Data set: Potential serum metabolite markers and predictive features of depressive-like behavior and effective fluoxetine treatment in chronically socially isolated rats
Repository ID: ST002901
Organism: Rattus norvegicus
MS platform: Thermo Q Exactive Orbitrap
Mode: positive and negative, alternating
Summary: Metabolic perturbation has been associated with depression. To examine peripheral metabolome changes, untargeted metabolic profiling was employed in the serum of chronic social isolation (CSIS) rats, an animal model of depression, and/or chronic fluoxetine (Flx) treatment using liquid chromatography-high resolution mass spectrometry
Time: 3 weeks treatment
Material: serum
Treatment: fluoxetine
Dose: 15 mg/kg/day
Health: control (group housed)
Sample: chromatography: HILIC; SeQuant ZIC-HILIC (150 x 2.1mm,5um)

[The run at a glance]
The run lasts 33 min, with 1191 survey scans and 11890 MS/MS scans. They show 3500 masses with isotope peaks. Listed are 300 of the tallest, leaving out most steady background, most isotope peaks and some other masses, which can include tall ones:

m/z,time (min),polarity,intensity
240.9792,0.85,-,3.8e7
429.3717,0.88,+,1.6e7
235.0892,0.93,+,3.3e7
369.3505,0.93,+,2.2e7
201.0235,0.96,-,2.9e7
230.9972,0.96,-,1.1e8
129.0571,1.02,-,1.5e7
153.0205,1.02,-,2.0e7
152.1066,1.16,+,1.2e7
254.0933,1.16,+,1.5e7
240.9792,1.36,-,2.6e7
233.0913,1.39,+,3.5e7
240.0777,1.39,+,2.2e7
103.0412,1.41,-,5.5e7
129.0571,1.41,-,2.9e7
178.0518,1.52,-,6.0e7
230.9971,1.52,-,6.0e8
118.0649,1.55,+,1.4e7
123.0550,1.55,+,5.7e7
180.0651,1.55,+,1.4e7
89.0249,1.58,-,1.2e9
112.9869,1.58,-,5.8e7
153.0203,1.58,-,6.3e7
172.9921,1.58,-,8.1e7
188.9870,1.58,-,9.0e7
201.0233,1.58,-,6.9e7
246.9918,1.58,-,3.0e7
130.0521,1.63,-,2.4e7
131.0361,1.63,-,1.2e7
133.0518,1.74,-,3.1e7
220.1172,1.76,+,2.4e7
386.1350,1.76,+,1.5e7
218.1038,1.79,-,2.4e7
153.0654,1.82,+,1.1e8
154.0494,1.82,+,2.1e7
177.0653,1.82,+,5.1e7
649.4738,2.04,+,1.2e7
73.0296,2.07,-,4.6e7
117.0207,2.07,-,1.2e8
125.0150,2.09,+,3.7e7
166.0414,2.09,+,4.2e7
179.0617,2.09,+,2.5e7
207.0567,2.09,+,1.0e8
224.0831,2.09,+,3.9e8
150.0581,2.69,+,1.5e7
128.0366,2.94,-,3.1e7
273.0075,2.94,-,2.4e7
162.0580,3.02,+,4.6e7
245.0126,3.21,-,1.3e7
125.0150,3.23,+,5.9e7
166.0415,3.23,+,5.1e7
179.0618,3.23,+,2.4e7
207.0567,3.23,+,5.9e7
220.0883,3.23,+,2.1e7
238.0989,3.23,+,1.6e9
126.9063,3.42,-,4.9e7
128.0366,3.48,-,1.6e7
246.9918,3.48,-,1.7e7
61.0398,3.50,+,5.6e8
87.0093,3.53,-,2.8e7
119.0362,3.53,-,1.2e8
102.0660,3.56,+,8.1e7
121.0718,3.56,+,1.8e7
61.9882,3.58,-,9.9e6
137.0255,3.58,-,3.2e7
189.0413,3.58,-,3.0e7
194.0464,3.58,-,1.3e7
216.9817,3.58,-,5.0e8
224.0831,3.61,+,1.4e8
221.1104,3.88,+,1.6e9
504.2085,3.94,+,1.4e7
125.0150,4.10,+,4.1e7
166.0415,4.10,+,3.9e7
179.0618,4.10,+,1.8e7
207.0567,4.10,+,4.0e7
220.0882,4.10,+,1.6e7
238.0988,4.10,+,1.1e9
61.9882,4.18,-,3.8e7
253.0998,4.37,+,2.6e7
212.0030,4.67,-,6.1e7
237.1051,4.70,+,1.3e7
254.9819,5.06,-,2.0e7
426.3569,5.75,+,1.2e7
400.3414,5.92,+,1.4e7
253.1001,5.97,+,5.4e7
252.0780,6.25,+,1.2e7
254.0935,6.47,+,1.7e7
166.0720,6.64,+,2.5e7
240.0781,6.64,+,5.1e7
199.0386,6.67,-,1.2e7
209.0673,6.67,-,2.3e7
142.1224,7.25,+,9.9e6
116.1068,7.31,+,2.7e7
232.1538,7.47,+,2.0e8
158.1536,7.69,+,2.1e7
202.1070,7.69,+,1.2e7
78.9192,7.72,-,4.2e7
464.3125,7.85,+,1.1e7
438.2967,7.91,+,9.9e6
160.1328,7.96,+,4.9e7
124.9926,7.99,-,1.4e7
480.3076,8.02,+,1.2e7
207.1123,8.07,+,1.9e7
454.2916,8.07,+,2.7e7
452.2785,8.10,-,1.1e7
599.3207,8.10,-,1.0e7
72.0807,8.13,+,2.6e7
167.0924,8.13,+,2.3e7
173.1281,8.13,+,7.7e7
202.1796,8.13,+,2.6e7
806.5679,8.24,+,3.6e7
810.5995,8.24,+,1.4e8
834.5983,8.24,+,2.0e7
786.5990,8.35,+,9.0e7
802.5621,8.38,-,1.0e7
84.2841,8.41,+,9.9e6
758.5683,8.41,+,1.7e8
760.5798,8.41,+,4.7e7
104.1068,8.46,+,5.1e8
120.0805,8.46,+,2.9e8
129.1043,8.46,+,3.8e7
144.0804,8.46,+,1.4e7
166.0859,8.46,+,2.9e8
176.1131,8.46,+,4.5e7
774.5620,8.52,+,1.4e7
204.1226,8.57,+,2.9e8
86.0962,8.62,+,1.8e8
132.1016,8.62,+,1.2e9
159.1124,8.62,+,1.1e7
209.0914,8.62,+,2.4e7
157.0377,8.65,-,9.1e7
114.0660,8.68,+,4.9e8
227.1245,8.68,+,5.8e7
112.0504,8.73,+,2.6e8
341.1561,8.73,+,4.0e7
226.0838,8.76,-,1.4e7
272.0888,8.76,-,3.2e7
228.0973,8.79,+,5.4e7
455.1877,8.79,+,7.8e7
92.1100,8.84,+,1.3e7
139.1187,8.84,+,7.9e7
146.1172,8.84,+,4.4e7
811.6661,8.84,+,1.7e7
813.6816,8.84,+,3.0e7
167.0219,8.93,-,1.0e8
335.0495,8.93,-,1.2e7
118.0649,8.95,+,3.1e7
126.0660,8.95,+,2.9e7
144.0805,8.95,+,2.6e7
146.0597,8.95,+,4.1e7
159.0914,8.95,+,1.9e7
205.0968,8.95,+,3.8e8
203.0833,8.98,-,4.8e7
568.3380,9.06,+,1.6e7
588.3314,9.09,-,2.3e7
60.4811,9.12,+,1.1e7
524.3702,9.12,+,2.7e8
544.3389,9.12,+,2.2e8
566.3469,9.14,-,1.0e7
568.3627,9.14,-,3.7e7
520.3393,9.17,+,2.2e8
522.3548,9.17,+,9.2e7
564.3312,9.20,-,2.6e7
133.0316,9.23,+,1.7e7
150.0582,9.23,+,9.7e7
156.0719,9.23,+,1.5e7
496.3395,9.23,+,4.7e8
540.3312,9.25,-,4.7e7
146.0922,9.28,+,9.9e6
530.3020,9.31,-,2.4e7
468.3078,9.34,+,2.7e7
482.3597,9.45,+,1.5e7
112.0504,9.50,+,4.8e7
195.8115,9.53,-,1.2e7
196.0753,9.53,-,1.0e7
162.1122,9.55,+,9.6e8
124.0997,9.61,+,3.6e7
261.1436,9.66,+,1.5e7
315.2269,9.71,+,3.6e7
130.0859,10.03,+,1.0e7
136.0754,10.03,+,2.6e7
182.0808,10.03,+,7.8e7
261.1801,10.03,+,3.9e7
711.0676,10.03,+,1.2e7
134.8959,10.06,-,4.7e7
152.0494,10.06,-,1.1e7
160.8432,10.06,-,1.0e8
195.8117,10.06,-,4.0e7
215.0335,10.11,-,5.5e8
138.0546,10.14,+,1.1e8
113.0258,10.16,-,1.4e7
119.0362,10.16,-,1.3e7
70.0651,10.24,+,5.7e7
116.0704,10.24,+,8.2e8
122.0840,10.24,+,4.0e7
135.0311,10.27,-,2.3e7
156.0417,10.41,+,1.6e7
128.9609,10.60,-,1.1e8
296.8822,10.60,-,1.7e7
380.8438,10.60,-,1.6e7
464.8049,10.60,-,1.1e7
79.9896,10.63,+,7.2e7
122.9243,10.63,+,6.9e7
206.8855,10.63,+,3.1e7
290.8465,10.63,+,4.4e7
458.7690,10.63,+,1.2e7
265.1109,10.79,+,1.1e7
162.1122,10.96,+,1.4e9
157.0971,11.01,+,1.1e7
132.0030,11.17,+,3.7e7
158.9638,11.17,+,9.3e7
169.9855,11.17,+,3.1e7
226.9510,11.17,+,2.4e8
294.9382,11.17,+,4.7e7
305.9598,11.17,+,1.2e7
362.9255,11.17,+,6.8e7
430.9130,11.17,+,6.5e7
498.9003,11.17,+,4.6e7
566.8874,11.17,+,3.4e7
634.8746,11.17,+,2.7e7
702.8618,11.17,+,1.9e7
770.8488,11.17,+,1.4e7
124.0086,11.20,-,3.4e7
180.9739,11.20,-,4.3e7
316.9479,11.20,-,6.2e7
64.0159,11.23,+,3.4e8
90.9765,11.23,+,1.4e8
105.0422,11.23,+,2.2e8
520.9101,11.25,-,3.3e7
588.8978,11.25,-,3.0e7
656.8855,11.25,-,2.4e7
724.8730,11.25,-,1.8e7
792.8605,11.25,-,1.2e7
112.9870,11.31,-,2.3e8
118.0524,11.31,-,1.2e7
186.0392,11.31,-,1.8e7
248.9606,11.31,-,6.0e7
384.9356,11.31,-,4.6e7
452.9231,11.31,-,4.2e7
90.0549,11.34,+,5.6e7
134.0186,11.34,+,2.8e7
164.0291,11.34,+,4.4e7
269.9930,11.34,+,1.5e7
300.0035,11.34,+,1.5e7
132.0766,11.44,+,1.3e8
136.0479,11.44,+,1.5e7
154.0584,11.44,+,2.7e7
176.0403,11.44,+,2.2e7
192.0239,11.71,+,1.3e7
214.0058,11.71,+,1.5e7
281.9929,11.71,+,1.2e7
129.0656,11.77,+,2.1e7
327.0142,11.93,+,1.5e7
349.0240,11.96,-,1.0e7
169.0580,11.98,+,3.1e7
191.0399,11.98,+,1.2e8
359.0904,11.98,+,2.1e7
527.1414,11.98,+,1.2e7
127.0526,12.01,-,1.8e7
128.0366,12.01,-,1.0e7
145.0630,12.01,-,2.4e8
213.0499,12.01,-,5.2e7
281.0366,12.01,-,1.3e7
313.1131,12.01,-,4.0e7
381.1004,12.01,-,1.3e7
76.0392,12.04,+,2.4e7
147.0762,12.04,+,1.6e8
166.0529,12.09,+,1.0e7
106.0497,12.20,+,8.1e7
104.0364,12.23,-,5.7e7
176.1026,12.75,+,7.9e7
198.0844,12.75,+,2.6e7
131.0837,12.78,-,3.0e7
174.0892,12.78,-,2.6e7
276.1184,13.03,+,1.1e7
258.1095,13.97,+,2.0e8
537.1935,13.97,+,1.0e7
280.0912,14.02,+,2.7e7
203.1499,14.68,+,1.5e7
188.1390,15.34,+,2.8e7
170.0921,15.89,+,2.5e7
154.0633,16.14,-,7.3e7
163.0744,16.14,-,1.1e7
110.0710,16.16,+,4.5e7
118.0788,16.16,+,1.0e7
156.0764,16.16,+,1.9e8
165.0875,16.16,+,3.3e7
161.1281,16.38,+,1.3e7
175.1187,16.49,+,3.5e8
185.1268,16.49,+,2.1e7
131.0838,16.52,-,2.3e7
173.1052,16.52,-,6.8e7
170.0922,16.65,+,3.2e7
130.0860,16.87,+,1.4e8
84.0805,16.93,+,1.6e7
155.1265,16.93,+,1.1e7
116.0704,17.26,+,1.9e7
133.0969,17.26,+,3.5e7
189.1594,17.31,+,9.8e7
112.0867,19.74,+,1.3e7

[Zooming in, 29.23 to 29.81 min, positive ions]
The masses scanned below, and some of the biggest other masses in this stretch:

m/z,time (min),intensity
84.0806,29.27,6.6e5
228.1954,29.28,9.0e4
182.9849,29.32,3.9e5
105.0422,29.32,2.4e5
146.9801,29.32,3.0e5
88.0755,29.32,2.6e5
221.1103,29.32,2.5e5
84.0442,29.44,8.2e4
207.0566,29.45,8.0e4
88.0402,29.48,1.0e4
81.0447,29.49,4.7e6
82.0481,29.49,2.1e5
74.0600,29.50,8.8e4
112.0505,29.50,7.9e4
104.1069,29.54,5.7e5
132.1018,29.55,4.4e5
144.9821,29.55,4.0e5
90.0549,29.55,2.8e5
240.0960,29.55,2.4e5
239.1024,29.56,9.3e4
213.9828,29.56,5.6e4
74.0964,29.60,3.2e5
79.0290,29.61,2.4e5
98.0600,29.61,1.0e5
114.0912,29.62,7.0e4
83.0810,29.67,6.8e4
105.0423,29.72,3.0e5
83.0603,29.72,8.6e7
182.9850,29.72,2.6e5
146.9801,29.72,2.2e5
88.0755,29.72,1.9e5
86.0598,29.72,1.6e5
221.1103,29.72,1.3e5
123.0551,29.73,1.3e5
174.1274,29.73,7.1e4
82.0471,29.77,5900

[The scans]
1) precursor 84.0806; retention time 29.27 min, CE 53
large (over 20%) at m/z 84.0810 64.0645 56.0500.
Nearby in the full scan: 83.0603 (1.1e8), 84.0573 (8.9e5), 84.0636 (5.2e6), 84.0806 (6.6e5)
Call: Composition C5H10N+; not identified further. This scan alone may not settle the call. The spectrum may be mixed.
Ranked candidates for C5H11NO [M+H-H2O]+: N-Butylformamide, CCCCNC=O: 16%; Diethylformamide, CCN(C=O)CC: 3%; something else: 81%

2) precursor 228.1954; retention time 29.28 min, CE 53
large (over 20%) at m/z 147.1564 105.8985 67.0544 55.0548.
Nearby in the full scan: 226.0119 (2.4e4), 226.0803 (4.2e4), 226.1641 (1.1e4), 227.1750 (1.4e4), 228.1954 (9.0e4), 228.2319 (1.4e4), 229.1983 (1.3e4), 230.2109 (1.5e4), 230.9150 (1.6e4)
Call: Ion formula probably C13H26NO2+. Much of the strong signal is not assigned to this ion.

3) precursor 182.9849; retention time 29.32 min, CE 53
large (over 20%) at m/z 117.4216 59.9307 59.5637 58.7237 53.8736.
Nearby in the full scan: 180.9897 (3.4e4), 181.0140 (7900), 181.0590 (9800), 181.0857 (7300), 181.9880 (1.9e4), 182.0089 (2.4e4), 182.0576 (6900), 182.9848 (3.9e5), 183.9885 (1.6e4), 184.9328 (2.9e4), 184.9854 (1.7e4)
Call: Likely inorganic or metal-containing ion. This scan alone may not settle the call.

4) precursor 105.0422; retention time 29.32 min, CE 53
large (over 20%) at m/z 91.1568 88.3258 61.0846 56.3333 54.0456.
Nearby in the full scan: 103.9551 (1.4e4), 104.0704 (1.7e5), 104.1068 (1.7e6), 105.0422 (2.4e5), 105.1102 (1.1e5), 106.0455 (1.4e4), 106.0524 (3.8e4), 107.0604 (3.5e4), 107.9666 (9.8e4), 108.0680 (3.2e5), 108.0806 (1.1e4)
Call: Composition C4H6N2Na+; not identified further. Another ion of the same compound would help confirm this. Much of the strong signal is not assigned to this ion.

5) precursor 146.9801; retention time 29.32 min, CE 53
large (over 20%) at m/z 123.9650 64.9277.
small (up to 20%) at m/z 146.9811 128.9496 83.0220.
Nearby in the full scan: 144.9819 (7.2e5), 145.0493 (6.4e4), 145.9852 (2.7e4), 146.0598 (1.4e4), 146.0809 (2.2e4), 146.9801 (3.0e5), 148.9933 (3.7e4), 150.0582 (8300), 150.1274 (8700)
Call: Likely inorganic or metal-containing ion.

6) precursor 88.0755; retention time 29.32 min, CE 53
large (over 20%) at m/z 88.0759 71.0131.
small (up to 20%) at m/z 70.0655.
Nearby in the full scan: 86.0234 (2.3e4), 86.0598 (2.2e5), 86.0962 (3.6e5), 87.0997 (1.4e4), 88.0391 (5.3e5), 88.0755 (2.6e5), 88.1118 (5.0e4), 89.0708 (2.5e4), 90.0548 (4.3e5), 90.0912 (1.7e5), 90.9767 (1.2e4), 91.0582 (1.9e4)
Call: Likely formula C4H9NO ([M+H]+, ion C4H10NO+). Much of the strong signal is not assigned to this ion. The spectrum may be mixed.

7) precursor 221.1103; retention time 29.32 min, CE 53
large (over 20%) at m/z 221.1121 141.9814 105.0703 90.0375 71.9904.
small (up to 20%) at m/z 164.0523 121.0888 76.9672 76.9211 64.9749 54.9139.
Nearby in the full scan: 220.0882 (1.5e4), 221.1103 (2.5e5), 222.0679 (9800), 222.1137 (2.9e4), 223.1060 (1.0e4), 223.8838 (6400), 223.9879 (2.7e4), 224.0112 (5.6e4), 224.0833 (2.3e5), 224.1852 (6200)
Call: Xylazine, Cc1cccc(C)c1NC1=NCCCS1; C12H16N2S, [M+H]+. No standard was run. Likely class: Benzene and substituted derivatives. This scan alone may not settle the call.
Ranked candidates for C12H16N2S [M+H]+: Xylazine, Cc1cccc(C)c1NC1=NCCCS1: 91%; something else: 9%

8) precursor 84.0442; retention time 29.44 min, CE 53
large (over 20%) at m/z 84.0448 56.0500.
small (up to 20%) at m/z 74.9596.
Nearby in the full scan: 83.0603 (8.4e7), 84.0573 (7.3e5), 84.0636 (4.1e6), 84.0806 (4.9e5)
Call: Composition C4H6NO+; not identified further.

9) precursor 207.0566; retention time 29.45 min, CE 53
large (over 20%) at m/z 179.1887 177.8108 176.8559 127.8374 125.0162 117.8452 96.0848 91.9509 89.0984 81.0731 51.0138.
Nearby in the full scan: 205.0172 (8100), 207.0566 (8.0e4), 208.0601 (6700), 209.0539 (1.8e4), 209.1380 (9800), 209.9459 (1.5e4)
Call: Ion formula probably C12H12ClO+. May be an in-source fragment. Much of the strong signal is not assigned to this ion.

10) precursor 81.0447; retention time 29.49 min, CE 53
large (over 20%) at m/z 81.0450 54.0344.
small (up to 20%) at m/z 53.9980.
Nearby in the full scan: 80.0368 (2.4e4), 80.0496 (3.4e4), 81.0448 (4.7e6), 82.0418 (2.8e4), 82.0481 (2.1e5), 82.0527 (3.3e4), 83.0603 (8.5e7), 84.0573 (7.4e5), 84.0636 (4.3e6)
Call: Ion formula probably C4H5N2+.
Ranked candidates for C4H4N2 [M+H]+: Pyrimidine, c1cncnc1: 37%; Pyrazine, c1cnccn1: 11%; Pyridazine, c1ccnnc1: 3%; something else: 49%

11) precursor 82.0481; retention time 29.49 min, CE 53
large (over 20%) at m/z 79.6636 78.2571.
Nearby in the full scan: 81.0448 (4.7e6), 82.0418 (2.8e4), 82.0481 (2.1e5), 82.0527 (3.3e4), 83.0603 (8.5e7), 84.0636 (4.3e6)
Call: Ion formula probably C4H5N2+. What was isolated is the M+1 isotope of that ion.

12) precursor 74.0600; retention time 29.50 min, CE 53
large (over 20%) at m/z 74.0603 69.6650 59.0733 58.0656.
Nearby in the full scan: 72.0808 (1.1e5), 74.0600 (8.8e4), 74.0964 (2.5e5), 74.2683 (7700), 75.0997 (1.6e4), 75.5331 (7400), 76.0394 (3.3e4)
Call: Composition C3H8NO+; not identified further. The spectrum may be mixed.

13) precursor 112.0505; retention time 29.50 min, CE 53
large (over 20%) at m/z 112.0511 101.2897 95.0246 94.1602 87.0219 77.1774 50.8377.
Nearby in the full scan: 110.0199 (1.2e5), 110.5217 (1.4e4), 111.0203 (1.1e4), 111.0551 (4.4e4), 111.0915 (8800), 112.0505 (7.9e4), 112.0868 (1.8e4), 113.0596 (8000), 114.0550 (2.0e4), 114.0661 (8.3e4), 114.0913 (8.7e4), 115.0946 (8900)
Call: Composition C4H6N3O+; not identified further. This scan alone may not settle the call.

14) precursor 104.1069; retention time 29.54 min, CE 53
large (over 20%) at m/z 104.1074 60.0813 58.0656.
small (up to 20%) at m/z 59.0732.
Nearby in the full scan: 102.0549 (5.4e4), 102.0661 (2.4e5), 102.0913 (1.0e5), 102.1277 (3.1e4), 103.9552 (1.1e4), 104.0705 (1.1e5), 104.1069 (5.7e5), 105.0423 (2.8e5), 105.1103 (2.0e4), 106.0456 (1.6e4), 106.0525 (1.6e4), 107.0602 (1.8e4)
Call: Tentatively Choline, C[N+](C)(C)CCO (C5H14NO, [M]+). Likely class: Organonitrogen compounds.
Ranked candidates for C5H14NO [M]+: Choline, C[N+](C)(C)CCO: 67%; something else: 33%

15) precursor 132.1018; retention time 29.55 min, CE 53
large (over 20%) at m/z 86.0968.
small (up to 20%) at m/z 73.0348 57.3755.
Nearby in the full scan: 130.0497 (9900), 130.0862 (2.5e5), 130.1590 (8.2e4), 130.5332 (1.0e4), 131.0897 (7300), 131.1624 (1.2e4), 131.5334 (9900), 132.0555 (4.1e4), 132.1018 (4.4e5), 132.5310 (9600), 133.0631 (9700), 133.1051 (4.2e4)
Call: Likely formula C6H13NO2 ([M+H]+, ion C6H14NO2+). Likely class: Carboxylic acids and derivatives. This scan alone may not settle the call.
Ranked candidates for C6H13NO2 [M+H]+: Isoleucine, CCC(C)C(N)C(=O)O: 25%; Leucine, CC(C)CC(N)C(=O)O: 5%; something else: 70%

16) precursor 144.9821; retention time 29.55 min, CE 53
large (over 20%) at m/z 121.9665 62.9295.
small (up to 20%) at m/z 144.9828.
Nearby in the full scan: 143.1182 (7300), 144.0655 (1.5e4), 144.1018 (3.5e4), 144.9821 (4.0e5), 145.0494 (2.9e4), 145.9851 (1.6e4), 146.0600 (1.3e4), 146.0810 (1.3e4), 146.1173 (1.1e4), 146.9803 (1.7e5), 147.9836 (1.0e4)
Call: Likely inorganic or metal-containing ion.

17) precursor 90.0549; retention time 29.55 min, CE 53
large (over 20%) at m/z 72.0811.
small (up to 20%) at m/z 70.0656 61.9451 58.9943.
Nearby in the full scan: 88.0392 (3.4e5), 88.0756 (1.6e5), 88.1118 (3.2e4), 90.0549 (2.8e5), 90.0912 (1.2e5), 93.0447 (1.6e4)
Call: Composition C3H8NO2+; not identified further. Much of the strong signal is not assigned to this ion.

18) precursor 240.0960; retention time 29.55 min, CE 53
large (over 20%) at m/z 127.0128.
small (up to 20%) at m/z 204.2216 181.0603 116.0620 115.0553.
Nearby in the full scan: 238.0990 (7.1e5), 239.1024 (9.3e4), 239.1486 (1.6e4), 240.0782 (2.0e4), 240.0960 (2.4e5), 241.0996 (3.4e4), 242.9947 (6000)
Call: Composition C13H17ClNO+; not identified further. What was isolated is the M+2 isotope of that ion.

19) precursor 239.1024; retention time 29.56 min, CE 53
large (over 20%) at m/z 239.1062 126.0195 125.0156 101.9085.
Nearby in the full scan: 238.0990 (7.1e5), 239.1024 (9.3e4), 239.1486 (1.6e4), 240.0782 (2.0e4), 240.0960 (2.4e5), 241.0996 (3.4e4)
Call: Ion formula probably C11H15N2O4+. This scan alone may not settle the call.

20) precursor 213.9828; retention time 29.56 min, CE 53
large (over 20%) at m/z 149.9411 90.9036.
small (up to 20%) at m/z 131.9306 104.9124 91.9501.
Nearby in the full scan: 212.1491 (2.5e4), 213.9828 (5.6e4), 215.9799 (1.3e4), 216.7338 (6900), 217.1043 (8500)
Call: Likely inorganic or metal-containing ion. This scan alone may not settle the call.

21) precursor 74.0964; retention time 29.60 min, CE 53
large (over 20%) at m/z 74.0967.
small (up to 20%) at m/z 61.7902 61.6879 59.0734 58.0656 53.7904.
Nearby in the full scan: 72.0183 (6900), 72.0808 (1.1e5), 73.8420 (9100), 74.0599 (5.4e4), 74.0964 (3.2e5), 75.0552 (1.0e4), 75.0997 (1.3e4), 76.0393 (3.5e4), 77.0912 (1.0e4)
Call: Composition C4H12N+; not identified further. Likely class: Organonitrogen compounds.

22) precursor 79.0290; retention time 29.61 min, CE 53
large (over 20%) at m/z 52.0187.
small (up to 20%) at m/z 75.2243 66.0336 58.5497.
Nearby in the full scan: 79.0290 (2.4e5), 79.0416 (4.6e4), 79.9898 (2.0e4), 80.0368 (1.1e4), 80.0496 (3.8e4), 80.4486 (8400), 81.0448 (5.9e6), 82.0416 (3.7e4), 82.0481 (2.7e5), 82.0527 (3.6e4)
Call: Likely formula C4H2N2 ([M+H]+, ion C4H3N2+).

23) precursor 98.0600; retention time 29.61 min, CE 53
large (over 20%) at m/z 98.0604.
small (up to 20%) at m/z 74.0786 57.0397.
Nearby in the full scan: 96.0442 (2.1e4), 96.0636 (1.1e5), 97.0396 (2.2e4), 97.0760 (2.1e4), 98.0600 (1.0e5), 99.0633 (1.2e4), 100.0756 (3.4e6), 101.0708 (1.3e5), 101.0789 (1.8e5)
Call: Ion formula probably C5H8NO+. This scan alone may not settle the call.

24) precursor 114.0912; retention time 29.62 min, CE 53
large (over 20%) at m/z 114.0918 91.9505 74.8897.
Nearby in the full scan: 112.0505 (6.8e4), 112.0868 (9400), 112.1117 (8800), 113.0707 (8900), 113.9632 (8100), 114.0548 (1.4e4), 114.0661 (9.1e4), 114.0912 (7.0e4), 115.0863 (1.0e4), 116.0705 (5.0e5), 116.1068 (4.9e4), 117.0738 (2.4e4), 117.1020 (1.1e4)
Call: Composition C6H12NO+; not identified further. This scan alone may not settle the call. The spectrum may be mixed.

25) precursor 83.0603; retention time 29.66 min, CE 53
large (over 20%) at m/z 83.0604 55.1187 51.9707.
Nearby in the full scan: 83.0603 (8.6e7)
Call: Composition C4H7N2+; not identified further. This scan alone may not settle the call. Much of the strong signal is not assigned to this ion.

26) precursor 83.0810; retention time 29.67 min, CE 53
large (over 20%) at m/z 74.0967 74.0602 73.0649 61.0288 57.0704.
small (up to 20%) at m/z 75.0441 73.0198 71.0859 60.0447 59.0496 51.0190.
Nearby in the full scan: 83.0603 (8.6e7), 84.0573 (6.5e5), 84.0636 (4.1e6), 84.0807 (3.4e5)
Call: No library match. No confident formula. The spectrum may be mixed.

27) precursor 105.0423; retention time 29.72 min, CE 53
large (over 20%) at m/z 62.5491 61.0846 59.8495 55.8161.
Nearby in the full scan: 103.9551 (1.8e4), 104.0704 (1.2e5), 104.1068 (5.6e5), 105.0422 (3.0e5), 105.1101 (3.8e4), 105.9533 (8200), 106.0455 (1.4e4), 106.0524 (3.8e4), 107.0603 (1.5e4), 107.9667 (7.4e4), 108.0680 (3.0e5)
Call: Ion formula probably C4H6N2Na+. Another ion of the same compound would help confirm this. Much of the strong signal is not assigned to this ion.

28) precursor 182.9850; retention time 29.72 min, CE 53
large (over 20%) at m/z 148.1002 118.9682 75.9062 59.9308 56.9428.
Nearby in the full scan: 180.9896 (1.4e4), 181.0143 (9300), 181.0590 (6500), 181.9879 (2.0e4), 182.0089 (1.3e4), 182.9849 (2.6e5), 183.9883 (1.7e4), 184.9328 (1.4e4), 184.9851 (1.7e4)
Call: Likely inorganic or metal-containing ion.

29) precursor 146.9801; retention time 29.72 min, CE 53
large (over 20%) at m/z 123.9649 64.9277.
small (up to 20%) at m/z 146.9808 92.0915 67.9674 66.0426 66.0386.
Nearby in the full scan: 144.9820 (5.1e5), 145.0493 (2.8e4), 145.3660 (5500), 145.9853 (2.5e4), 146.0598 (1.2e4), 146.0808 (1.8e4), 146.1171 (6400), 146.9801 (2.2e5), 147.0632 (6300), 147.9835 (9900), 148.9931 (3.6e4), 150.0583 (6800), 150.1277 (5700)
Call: Likely inorganic or metal-containing ion.

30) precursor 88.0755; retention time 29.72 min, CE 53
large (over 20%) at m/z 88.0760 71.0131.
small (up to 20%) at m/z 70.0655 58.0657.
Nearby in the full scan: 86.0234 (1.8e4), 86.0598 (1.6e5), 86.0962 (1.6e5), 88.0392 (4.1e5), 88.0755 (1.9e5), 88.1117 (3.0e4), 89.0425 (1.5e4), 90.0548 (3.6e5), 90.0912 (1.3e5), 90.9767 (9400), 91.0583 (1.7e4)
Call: Composition C4H10NO+; not identified further. Much of the strong signal is not assigned to this ion. The spectrum may be mixed.

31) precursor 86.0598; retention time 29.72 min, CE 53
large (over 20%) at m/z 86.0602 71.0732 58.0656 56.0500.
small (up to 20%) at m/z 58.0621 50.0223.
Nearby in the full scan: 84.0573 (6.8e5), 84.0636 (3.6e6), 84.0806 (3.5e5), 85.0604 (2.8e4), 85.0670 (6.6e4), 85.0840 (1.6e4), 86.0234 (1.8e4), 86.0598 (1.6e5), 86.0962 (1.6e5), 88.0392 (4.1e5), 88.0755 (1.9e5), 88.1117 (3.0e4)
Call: Assigned product ions: 58.0656 C3H8N+, 56.0500 C3H6N+. Likely formula C4H7NO ([M+H]+, ion C4H8NO+). The spectrum may be mixed.

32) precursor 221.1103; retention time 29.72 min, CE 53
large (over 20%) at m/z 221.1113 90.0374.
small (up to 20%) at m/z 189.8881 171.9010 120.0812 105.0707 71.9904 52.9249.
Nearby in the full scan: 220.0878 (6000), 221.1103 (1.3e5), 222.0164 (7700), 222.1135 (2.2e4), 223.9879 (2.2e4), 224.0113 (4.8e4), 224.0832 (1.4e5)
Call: Fragments: 90.0374 C3H8NS+, 71.9904 C2H2NS+. Tentatively Xylazine, Cc1cccc(C)c1NC1=NCCCS1 (C12H16N2S, [M+H]+). Likely class: Benzene and substituted derivatives.
Ranked candidates for C12H16N2S [M+H]+: Xylazine, Cc1cccc(C)c1NC1=NCCCS1: 64%; something else: 36%

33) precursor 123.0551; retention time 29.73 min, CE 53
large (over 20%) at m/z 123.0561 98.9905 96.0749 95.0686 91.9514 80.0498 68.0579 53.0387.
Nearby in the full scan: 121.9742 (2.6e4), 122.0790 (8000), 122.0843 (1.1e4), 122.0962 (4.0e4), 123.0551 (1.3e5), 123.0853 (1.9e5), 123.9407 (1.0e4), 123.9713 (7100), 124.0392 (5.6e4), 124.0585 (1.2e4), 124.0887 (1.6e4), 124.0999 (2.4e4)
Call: Likely Nicotinamide, NC(=O)c1cccnc1 (C6H6N2O, [M+H]+). The spectrum may be mixed.

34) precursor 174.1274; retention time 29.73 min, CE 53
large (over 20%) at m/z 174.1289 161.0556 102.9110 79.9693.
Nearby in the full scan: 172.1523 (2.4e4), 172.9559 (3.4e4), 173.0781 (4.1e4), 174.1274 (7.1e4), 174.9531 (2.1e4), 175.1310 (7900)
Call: Ion formula probably C12H16N+. This scan alone may not settle the call. Much of the strong signal is not assigned to this ion.

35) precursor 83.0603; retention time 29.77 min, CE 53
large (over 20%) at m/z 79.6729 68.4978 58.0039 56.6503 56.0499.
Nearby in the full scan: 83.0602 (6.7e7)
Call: Composition C4H7N2+; not identified further. This scan alone may not settle the call. Much of the strong signal is not assigned to this ion.

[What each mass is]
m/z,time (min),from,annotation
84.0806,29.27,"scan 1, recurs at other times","probably C5H10N+ (the spectrum may be mixed) (perhaps background, or a peak's tail)"
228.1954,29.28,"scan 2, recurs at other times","tentatively C13H26NO2+ (the spectrum may be mixed) (perhaps background, or a peak's tail)"
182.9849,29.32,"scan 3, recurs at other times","probably an inorganic or metal-containing ion (perhaps background, or a peak's tail)"
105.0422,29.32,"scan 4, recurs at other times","probably C4H6N2Na+ (the spectrum may be mixed) (perhaps background, or a peak's tail)"
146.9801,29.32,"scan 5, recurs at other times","probably an inorganic or metal-containing ion (perhaps background, or a peak's tail)"
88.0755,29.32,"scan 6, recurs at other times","probably C4H9NO [M+H]+ (the spectrum may be mixed) (perhaps background, or a peak's tail)"
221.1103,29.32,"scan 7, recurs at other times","likely Xylazine, C12H16N2S [M+H]+ (perhaps background, or a peak's tail)"
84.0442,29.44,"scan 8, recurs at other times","C4H6NO+ (perhaps background, or a peak's tail)"
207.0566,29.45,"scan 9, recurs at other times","tentatively C12H12ClO+ (the spectrum may be mixed) (perhaps background, or a peak's tail)"
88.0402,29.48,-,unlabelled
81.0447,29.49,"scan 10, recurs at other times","tentatively C4H5N2+ (perhaps background, or a peak's tail)"
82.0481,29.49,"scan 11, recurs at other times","perhaps an isotope peak of C4H5N2+ (perhaps background, or a peak's tail)"
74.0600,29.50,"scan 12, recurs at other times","probably C3H8NO+ (the spectrum may be mixed) (perhaps background, or a peak's tail)"
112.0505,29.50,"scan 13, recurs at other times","probably C4H6N3O+ (perhaps background, or a peak's tail)"
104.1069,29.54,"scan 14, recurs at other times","tentatively Choline, C5H14NO [M]+ (perhaps background, or a peak's tail)"
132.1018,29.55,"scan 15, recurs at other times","probably C6H13NO2 [M+H]+ (perhaps background, or a peak's tail)"
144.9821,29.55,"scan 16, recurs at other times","probably an inorganic or metal-containing ion (perhaps background, or a peak's tail)"
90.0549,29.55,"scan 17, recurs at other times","probably C3H8NO2+ (the spectrum may be mixed) (perhaps background, or a peak's tail)"
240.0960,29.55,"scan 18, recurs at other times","perhaps an isotope peak of C13H17ClNO+ (perhaps background, or a peak's tail)"
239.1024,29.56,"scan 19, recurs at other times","tentatively C11H15N2O4+ (perhaps background, or a peak's tail)"
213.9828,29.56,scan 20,probably an inorganic or metal-containing ion
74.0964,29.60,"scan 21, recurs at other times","C4H12N+ (perhaps background, or a peak's tail)"
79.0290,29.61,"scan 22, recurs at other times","probably C4H2N2 [M+H]+ (perhaps background, or a peak's tail)"
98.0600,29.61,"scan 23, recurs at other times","tentatively C5H8NO+ (perhaps background, or a peak's tail)"
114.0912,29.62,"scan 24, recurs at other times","probably C6H12NO+ (the spectrum may be mixed) (perhaps background, or a peak's tail)"
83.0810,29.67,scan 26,unlabelled
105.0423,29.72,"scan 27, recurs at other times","tentatively C4H6N2Na+ (the spectrum may be mixed) (perhaps background, or a peak's tail)"
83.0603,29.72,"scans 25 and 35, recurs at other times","probably C4H7N2+ (the spectrum may be mixed) (perhaps background, or a peak's tail)"
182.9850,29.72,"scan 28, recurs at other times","probably an inorganic or metal-containing ion (perhaps background, or a peak's tail)"
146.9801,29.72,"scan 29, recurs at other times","probably an inorganic or metal-containing ion (perhaps background, or a peak's tail)"
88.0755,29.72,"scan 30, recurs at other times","probably C4H10NO+ (the spectrum may be mixed) (perhaps background, or a peak's tail)"
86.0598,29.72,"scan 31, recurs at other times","probably C4H7NO [M+H]+ (the spectrum may be mixed) (perhaps background, or a peak's tail)"
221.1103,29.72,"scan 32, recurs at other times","tentatively Xylazine, C12H16N2S [M+H]+ (perhaps background, or a peak's tail)"
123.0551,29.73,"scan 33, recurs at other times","likely Nicotinamide, C6H6N2O [M+H]+ (the spectrum may be mixed) (perhaps background, or a peak's tail)"
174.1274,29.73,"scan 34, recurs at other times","tentatively C12H16N+ (the spectrum may be mixed) (perhaps background, or a peak's tail)"
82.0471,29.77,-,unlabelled